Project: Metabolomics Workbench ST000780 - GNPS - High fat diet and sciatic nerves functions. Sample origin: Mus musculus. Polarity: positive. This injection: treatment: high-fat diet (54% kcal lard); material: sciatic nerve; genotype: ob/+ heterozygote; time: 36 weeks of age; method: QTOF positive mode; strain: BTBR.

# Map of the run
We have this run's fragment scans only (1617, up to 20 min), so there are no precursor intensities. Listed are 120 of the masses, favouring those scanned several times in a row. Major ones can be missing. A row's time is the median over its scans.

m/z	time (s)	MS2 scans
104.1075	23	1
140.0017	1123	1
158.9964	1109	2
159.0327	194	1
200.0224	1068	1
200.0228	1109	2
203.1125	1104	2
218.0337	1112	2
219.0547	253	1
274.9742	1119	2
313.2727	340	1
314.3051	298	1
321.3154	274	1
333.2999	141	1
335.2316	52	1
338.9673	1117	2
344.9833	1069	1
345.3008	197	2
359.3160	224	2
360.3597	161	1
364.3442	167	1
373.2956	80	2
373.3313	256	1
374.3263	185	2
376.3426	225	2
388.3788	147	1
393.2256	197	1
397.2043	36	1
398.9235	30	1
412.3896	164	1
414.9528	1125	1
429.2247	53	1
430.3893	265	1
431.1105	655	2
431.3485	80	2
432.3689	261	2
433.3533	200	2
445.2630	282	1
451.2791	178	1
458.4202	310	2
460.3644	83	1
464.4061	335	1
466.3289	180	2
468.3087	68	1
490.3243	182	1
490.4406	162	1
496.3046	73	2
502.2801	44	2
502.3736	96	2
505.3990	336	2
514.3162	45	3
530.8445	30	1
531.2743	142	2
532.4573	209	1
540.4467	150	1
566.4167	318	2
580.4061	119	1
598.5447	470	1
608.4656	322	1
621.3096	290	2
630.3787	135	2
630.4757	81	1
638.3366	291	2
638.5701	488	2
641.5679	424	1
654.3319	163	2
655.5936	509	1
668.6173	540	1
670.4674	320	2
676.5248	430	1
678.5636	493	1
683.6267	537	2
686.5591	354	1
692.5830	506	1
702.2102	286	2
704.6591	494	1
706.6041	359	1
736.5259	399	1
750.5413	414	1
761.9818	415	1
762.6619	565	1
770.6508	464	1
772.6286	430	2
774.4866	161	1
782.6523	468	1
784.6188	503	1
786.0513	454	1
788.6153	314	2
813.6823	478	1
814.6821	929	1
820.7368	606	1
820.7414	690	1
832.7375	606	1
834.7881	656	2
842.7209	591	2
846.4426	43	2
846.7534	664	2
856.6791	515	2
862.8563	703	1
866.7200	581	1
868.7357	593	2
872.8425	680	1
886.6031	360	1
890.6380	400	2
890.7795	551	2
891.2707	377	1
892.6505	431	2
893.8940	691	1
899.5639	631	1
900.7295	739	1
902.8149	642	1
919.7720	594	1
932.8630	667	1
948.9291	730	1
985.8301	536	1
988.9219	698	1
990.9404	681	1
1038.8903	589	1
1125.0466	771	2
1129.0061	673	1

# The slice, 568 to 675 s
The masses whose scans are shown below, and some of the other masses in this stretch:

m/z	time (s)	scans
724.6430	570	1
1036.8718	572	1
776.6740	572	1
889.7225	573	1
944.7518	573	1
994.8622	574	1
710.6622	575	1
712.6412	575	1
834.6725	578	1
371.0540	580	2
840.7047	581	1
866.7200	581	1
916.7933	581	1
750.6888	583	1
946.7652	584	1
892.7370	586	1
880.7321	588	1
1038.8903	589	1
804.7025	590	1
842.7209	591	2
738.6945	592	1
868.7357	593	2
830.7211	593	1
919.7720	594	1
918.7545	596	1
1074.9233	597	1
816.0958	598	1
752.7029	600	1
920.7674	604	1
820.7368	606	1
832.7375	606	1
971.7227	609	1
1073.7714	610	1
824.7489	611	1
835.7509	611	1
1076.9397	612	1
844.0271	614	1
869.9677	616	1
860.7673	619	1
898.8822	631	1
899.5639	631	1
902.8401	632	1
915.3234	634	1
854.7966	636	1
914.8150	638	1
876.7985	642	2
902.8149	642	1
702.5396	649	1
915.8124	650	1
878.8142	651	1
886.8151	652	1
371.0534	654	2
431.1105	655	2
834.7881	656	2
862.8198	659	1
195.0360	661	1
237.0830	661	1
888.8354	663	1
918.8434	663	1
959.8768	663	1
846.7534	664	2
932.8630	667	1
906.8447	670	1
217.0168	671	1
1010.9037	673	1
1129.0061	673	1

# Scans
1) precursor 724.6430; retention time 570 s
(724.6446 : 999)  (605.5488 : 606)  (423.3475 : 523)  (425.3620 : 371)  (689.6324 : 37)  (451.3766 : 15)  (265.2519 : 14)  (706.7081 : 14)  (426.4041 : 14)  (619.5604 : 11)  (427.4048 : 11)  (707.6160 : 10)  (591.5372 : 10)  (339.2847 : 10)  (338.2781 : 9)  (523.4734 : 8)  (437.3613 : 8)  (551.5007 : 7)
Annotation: Likely formula C44H82O6 ([M+NH4]+, ion C44H86NO6+). (p = 0.96). Likely class: Glycerolipids.
Peak formulas, by exact mass: 724.6446 = C44H86NO6+ precursor; 605.5488 = C39H73O4+ (loss of C5H13NO2); 425.3620 = C26H49O4+; 423.3475 = C26H47O4+

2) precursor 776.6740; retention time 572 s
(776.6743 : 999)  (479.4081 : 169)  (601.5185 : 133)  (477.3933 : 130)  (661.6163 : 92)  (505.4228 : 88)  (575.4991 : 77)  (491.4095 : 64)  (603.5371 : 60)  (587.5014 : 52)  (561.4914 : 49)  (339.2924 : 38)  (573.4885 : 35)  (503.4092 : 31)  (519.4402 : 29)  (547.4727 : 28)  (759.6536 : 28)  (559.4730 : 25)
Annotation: Ion formula C48H90NO6+; adduct and structure open. (p = 0.92). Likely class: Glycerolipids.
Peak formulas, by exact mass: 776.6743 = C48H90NO6+ precursor; 759.6536 = C48H87O6+ (loss of NH3); 661.6163 = C43H81O4+ (loss of C5H9NO2); 603.5371 = C39H71O4+ (loss of C9H19NO2); 601.5185 = C39H69O4+ (loss of C9H21NO2); 587.5014 = C38H67O4+ (loss of C10H23NO2); 573.4885 = C37H65O4+; 561.4914 = C36H65O4+; 559.4730 = C36H63O4+; 547.4727 = C35H63O4+; 519.4402 = C33H59O4+; 505.4228 = C32H57O4+; 503.4092 = C32H55O4+; 491.4095 = C31H55O4+; 479.4081 = C30H55O4+; 477.3933 = C30H53O4+

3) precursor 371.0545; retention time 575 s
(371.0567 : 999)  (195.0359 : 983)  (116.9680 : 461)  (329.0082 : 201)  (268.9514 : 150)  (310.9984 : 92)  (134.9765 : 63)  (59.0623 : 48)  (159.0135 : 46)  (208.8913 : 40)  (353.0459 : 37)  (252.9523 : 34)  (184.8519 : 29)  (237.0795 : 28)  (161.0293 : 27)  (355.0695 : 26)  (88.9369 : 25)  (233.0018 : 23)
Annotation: Reads as metal adduct ion. This scan alone may not settle the call. (p = 0.72)

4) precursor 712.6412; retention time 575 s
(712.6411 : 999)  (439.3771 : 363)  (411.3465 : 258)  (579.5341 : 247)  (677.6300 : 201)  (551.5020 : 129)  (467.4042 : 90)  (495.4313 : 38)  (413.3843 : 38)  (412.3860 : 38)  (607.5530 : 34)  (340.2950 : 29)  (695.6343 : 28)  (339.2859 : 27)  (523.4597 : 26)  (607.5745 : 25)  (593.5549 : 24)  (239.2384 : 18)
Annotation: Ion formula C43H86NO6+; adduct and structure open. (p = 0.98). Likely class: Glycerolipids.
Peak formulas, by exact mass: 712.6411 = C43H86NO6+ precursor; 579.5341 = C37H71O4+ (loss of C6H15NO2); 551.5020 = C35H67O4+ (loss of C8H19NO2); 439.3771 = C27H51O4+; 411.3465 = C25H47O4+; 239.2384 = C16H31O+

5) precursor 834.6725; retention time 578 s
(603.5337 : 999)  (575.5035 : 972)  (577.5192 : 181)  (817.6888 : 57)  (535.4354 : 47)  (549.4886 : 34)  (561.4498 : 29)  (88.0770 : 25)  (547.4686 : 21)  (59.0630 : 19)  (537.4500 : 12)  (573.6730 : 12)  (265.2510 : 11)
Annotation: Ion formula probably C48H93NNaO8+. Another ion of the same compound would help confirm this. (p = 0.50)

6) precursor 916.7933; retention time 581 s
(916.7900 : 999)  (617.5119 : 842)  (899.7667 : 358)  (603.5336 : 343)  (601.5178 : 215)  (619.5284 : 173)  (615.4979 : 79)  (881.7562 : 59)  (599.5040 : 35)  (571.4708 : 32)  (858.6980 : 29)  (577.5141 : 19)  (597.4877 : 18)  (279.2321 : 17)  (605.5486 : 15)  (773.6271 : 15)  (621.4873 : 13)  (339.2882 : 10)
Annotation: C57H102O7, [M+NH4]+: TG 54:4;O or an isomer (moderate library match). Only the total of carbons and double bonds is known. Class: triacylglycerol.
Peak formulas, by exact mass: 916.7900 = C57H106NO7+ precursor; 899.7667 = C57H103O7+ (loss of NH3); 617.5119 = C39H69O5+; 603.5336 = C39H71O4+; 601.5178 = C39H69O4+; 599.5040 = C39H67O4+; 279.2321 = C18H31O2+

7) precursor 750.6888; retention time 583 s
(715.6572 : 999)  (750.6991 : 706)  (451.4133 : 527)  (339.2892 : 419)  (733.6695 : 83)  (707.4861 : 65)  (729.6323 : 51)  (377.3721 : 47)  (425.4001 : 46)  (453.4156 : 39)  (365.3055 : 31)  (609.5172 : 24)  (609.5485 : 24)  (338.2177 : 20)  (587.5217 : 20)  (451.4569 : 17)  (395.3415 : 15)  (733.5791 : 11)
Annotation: Likely formula C47H88O5 ([M+NH4]+, ion C47H92NO5+). (p = 0.99). Likely class: Glycerolipids.
Peak formulas, by exact mass: 750.6991 = C47H92NO5+ precursor; 733.6695 = C47H89O5+ (loss of NH3); 715.6572 = C47H87O4+ (loss of H2O + NH3); 451.4133 = C29H55O3+; 425.4001 = C27H53O3+; 339.2892 = C21H39O3+

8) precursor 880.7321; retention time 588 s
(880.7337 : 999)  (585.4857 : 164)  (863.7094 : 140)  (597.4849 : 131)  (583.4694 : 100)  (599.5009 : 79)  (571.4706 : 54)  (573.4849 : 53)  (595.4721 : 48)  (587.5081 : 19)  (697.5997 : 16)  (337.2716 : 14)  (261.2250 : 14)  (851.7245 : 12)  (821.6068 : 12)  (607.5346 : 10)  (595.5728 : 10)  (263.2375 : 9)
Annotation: Level 3: TG 53:7 | C56H94O6 | [M+NH4]+.
Peak formulas, by exact mass: 880.7337 = C56H98NO6+ precursor; 863.7094 = C56H95O6+ (loss of NH3); 599.5009 = C39H67O4+; 597.4849 = C39H65O4+; 595.4721 = C39H63O4+; 585.4857 = C38H65O4+; 583.4694 = C38H63O4+; 573.4849 = C37H65O4+; 571.4706 = C37H63O4+; 263.2375 = C18H31O+

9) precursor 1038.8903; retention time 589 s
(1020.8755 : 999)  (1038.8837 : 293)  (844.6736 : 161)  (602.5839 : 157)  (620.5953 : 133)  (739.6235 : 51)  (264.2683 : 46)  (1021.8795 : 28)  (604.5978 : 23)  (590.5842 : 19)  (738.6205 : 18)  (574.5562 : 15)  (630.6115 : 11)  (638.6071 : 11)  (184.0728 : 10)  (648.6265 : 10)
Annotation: Likely formula C62H119NO10 ([M+H]+, ion C62H120NO10+). (p = 0.97). Likely class: Sphingolipids.
Peak formulas, by exact mass: 1038.8837 = C62H120NO10+ precursor; 1020.8755 = C62H118NO9+ (loss of H2O); 620.5953 = C40H78NO3+; 264.2683 = C18H34N+

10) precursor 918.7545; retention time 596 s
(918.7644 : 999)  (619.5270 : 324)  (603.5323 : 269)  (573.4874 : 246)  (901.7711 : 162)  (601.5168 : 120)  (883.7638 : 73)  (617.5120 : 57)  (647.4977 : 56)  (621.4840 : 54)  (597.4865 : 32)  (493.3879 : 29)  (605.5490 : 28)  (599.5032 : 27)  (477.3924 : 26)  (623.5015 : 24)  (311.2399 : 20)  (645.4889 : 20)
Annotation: Ion formula probably C59H100NO6+.
Peak formulas, by exact mass: 918.7644 = C59H100NO6+ precursor; 645.4889 = C43H65O4+; 623.5015 = C41H67O4+; 619.5270 = C39H71O5+; 617.5120 = C39H69O5+; 605.5490 = C39H73O4+; 603.5323 = C39H71O4+; 601.5168 = C39H69O4+; 599.5032 = C39H67O4+; 597.4865 = C39H65O4+; 573.4874 = C37H65O4+; 477.3924 = C30H53O4+; 311.2399 = C22H31O+

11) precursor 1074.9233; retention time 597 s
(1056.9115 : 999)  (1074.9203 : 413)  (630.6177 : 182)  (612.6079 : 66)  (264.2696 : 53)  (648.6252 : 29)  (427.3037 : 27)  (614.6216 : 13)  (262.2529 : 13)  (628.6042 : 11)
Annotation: Likely formula C66H123NO9 ([M+H]+, ion C66H124NO9+). (p = 0.96). Likely class: Sphingolipids.
Structure candidates for C66H123NO9 [M+H]+, most likely first: CCCCCCC=CCCCCCCCCCC(=O)OC1C(OCC(NC(=O)CCCCCCCCCCCCCC=CCCCCCCCC)C(O)C=CCCCCCCCCCCCCC)OC(CO)C(O)C1O (in silico) 17%; something else 83%
Peak formulas, by exact mass: 1074.9203 = C66H124NO9+ precursor; 1056.9115 = C66H122NO8+ (loss of H2O); 630.6177 = C42H80NO2+; 612.6079 = C42H78NO+; 264.2696 = C18H34N+

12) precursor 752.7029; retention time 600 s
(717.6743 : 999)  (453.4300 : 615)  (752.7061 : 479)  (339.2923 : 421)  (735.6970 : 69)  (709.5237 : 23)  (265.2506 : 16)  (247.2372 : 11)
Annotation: Ion formula C47H94NO5+; adduct and structure open. (p = 1.00). Likely class: Glycerolipids.
Peak formulas, by exact mass: 752.7061 = C47H94NO5+ precursor; 717.6743 = C47H89O4+ (loss of H2O + NH3); 453.4300 = C29H57O3+

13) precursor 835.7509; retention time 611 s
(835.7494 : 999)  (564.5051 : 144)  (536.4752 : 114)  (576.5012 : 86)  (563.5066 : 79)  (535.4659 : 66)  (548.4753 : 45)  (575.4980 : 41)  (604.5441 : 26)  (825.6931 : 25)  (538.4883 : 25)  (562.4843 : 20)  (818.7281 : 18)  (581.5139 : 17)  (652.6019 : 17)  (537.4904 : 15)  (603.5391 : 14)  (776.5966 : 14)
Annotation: Ion formula probably C52H100NO6+. The selected precursor is its M+1 isotope peak.

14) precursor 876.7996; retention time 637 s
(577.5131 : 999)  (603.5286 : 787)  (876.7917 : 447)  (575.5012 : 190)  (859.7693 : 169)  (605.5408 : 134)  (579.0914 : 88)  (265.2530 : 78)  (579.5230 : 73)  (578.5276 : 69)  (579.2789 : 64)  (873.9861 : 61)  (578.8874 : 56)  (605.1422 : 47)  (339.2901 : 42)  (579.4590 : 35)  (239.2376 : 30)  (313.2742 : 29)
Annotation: Ion formula probably C55H106NO6+. The call may need more than this one scan. Some main peaks are unassigned, so the spectrum may be mixed.

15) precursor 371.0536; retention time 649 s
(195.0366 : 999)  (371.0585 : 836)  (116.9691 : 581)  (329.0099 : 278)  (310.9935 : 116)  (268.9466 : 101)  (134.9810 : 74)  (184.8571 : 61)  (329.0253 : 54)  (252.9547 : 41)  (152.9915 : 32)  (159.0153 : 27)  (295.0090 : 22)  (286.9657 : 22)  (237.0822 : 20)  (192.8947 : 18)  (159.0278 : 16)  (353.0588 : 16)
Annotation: Reads as metal adduct ion. (p = 0.78)

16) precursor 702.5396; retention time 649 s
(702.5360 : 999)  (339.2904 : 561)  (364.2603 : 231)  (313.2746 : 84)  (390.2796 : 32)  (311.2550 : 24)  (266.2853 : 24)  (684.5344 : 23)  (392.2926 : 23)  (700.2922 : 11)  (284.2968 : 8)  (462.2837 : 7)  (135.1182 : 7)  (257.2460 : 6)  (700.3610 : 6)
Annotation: [M+H]+ of PE O-34:2, C39H76NO7P; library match, given at the level the spectrum supports. Belongs to ether phosphatidylethanolamine.
Peak formulas, by exact mass: 390.2796 = C20H41NO4P+; 364.2603 = C18H39NO4P+; 339.2904 = C21H39O3+; 313.2746 = C19H37O3+; 284.2968 = C18H38NO+; 266.2853 = C18H36N+; 135.1182 = C10H15+

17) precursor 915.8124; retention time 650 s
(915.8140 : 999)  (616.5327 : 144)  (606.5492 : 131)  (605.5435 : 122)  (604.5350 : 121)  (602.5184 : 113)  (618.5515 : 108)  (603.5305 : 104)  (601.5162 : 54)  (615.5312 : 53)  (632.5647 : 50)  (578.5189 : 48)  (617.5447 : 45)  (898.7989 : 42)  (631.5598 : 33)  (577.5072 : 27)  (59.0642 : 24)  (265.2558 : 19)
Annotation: Ion formula C57H107N2O6+; adduct and structure open. Another ion of the same compound would help confirm this. (p = 0.90).
Peak formulas, by exact mass: 915.8140 = C57H107N2O6+ precursor; 632.5647 = C40H74NO4+; 631.5598 = C36H75N2O6+; 618.5515 = C39H72NO4+; 617.5447 = C35H73N2O6+; 616.5327 = C39H70NO4+; 615.5312 = C35H71N2O6+; 606.5492 = C38H72NO4+; 605.5435 = C34H73N2O6+; 604.5350 = C38H70NO4+; 603.5305 = C34H71N2O6+; 602.5184 = C38H68NO4+; 578.5189 = C36H68NO4+; 577.5072 = C36H67NO4+•

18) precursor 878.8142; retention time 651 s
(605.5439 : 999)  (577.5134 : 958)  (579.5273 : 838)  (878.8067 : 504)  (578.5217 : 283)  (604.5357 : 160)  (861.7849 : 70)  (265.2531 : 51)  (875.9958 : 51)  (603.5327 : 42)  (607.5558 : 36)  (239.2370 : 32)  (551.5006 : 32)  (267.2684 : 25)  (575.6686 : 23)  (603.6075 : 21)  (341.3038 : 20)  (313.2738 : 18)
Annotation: Precursor ion composition C55H108NO6+; no structure assigned.
Peak formulas, by exact mass: 605.5439 = C38H71NO4+•; 265.2531 = C18H33O+

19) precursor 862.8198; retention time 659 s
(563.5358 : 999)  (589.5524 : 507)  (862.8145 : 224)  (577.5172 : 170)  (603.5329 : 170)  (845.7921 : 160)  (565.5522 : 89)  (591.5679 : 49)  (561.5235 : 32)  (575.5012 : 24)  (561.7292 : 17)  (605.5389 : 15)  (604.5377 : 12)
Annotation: TG O-52:2, C55H104O5, [M+NH4]+ (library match). Belongs to ether triacylglycerol.
Peak formulas, by exact mass: 862.8145 = C55H108NO5+ precursor; 589.5524 = C39H73O3+; 577.5172 = C37H69O4+; 561.5235 = C37H69O3+

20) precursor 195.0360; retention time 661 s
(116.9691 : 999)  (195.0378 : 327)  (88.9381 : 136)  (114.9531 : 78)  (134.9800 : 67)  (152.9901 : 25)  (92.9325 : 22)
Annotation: Reads as inorganic or metal-containing ion. (p = 0.80)

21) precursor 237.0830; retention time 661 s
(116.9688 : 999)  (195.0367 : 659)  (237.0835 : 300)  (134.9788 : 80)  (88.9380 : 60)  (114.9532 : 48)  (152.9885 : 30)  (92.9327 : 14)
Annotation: Reads as inorganic or metal-containing ion. (p = 0.93)

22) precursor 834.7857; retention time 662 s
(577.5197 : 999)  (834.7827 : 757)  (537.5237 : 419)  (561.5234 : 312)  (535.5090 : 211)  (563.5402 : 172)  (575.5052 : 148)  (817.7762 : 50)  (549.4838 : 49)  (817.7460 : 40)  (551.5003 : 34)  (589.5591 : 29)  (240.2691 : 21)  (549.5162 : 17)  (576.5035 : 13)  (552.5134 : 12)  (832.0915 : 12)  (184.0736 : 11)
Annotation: C53H104NO5+ fits the precursor's mass; [M+NH4]+ of C53H100O5. Structure not assigned.
Peak formulas, by exact mass: 577.5197 = C37H69O4+; 563.5402 = C37H71O3+; 561.5234 = C37H69O3+; 537.5237 = C35H69O3+; 535.5090 = C35H67O3+

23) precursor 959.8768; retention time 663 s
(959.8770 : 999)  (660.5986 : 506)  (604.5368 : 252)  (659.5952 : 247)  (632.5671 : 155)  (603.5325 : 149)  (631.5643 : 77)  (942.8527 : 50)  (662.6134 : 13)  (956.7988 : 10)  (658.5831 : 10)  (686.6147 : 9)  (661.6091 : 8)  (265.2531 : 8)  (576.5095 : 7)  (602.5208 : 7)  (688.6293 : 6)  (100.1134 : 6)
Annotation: Ion formula probably C60H115N2O6+. Another ion of the same compound would help confirm this. (p = 0.77).
Peak formulas, by exact mass: 959.8770 = C60H115N2O6+ precursor; 942.8527 = C60H112NO6+ (loss of NH3); 660.5986 = C42H78NO4+; 632.5671 = C40H74NO4+

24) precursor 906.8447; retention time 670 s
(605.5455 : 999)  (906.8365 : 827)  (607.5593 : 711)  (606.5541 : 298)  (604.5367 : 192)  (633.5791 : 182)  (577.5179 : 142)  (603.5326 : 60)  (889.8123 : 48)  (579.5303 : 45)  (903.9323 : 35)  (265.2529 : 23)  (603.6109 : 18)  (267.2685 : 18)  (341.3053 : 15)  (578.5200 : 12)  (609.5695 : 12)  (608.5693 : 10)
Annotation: Formula only (level 4): ion C57H112NO6+; adduct uncertain.
Peak formulas, by exact mass: 633.5791 = C41H77O4+; 577.5179 = C37H69O4+

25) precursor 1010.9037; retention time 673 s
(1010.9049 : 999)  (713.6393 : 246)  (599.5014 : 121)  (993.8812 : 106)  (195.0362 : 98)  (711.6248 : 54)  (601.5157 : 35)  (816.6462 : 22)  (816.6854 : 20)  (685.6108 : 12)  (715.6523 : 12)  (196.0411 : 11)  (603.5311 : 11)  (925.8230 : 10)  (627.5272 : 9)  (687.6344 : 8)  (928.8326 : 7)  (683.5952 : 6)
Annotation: [M+NH4]+ of TG 62:5, C65H116O6 (rule-based lipid annotation).
Peak formulas, by exact mass: 1010.9049 = C65H120NO6+ precursor; 993.8812 = C65H117O6+ (loss of NH3); 925.8230 = C60H109O6+ (loss of C5H11N); 685.6108 = C45H81O4+; 599.5014 = C39H67O4+

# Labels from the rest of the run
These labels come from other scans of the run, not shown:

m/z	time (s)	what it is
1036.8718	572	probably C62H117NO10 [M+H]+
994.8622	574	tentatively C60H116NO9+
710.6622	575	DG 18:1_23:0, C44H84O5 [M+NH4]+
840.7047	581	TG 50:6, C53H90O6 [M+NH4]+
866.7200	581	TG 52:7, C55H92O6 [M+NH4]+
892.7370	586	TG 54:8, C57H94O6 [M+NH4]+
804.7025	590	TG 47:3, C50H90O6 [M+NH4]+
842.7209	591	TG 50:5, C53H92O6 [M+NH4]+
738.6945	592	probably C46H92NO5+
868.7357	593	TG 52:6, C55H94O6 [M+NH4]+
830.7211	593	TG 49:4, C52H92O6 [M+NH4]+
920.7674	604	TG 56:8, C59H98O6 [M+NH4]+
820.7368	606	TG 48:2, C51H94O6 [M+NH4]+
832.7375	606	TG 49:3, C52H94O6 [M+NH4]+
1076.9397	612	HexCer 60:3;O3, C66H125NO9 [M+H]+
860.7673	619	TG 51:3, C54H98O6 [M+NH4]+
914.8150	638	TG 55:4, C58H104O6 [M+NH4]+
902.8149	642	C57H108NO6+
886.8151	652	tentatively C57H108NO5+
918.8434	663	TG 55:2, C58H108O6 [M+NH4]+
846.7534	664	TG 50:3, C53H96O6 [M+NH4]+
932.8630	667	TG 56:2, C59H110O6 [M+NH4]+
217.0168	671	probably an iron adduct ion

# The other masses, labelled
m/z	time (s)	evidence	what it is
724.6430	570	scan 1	probably C44H82O6 [M+NH4]+
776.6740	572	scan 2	C48H90NO6+
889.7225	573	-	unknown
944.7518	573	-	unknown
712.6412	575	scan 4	C43H86NO6+
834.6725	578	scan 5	tentatively C48H93NNaO8+
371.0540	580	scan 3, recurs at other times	probably a metal adduct ion (perhaps background, or a peak's tail)
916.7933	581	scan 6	tentatively TG 54:4;O or an isomer, C57H102O7 [M+NH4]+
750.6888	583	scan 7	probably C47H88O5 [M+NH4]+
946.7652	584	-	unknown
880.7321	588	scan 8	TG 53:7, C56H94O6 [M+NH4]+
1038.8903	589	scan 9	probably C62H119NO10 [M+H]+
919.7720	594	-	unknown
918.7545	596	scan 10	tentatively C59H100NO6+
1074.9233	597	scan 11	probably C66H123NO9 [M+H]+
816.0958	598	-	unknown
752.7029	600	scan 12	C47H94NO5+
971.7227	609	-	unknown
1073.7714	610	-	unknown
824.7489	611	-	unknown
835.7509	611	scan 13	perhaps an isotope peak of C52H100NO6+
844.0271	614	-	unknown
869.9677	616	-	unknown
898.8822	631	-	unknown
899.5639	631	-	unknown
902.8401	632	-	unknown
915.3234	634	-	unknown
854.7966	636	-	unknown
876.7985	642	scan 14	tentatively C55H106NO6+ (the spectrum may be mixed)
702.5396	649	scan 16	putatively PE O-34:2, C39H76NO7P [M+H]+
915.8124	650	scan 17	probably C57H107N2O6+
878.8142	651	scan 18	C55H108NO6+
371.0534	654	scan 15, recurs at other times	probably a metal adduct ion (perhaps background, or a peak's tail)
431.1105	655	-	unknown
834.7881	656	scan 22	probably C53H100O5 [M+NH4]+
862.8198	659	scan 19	putatively TG O-52:2, C55H104O5 [M+NH4]+
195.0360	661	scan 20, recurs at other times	probably an inorganic or metal-containing ion (perhaps background, or a peak's tail)
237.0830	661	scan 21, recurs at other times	probably an inorganic or metal-containing ion (perhaps background, or a peak's tail)
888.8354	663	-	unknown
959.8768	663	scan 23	tentatively C60H115N2O6+
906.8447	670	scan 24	C57H112NO6+
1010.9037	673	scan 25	TG 62:5, C65H116O6 [M+NH4]+
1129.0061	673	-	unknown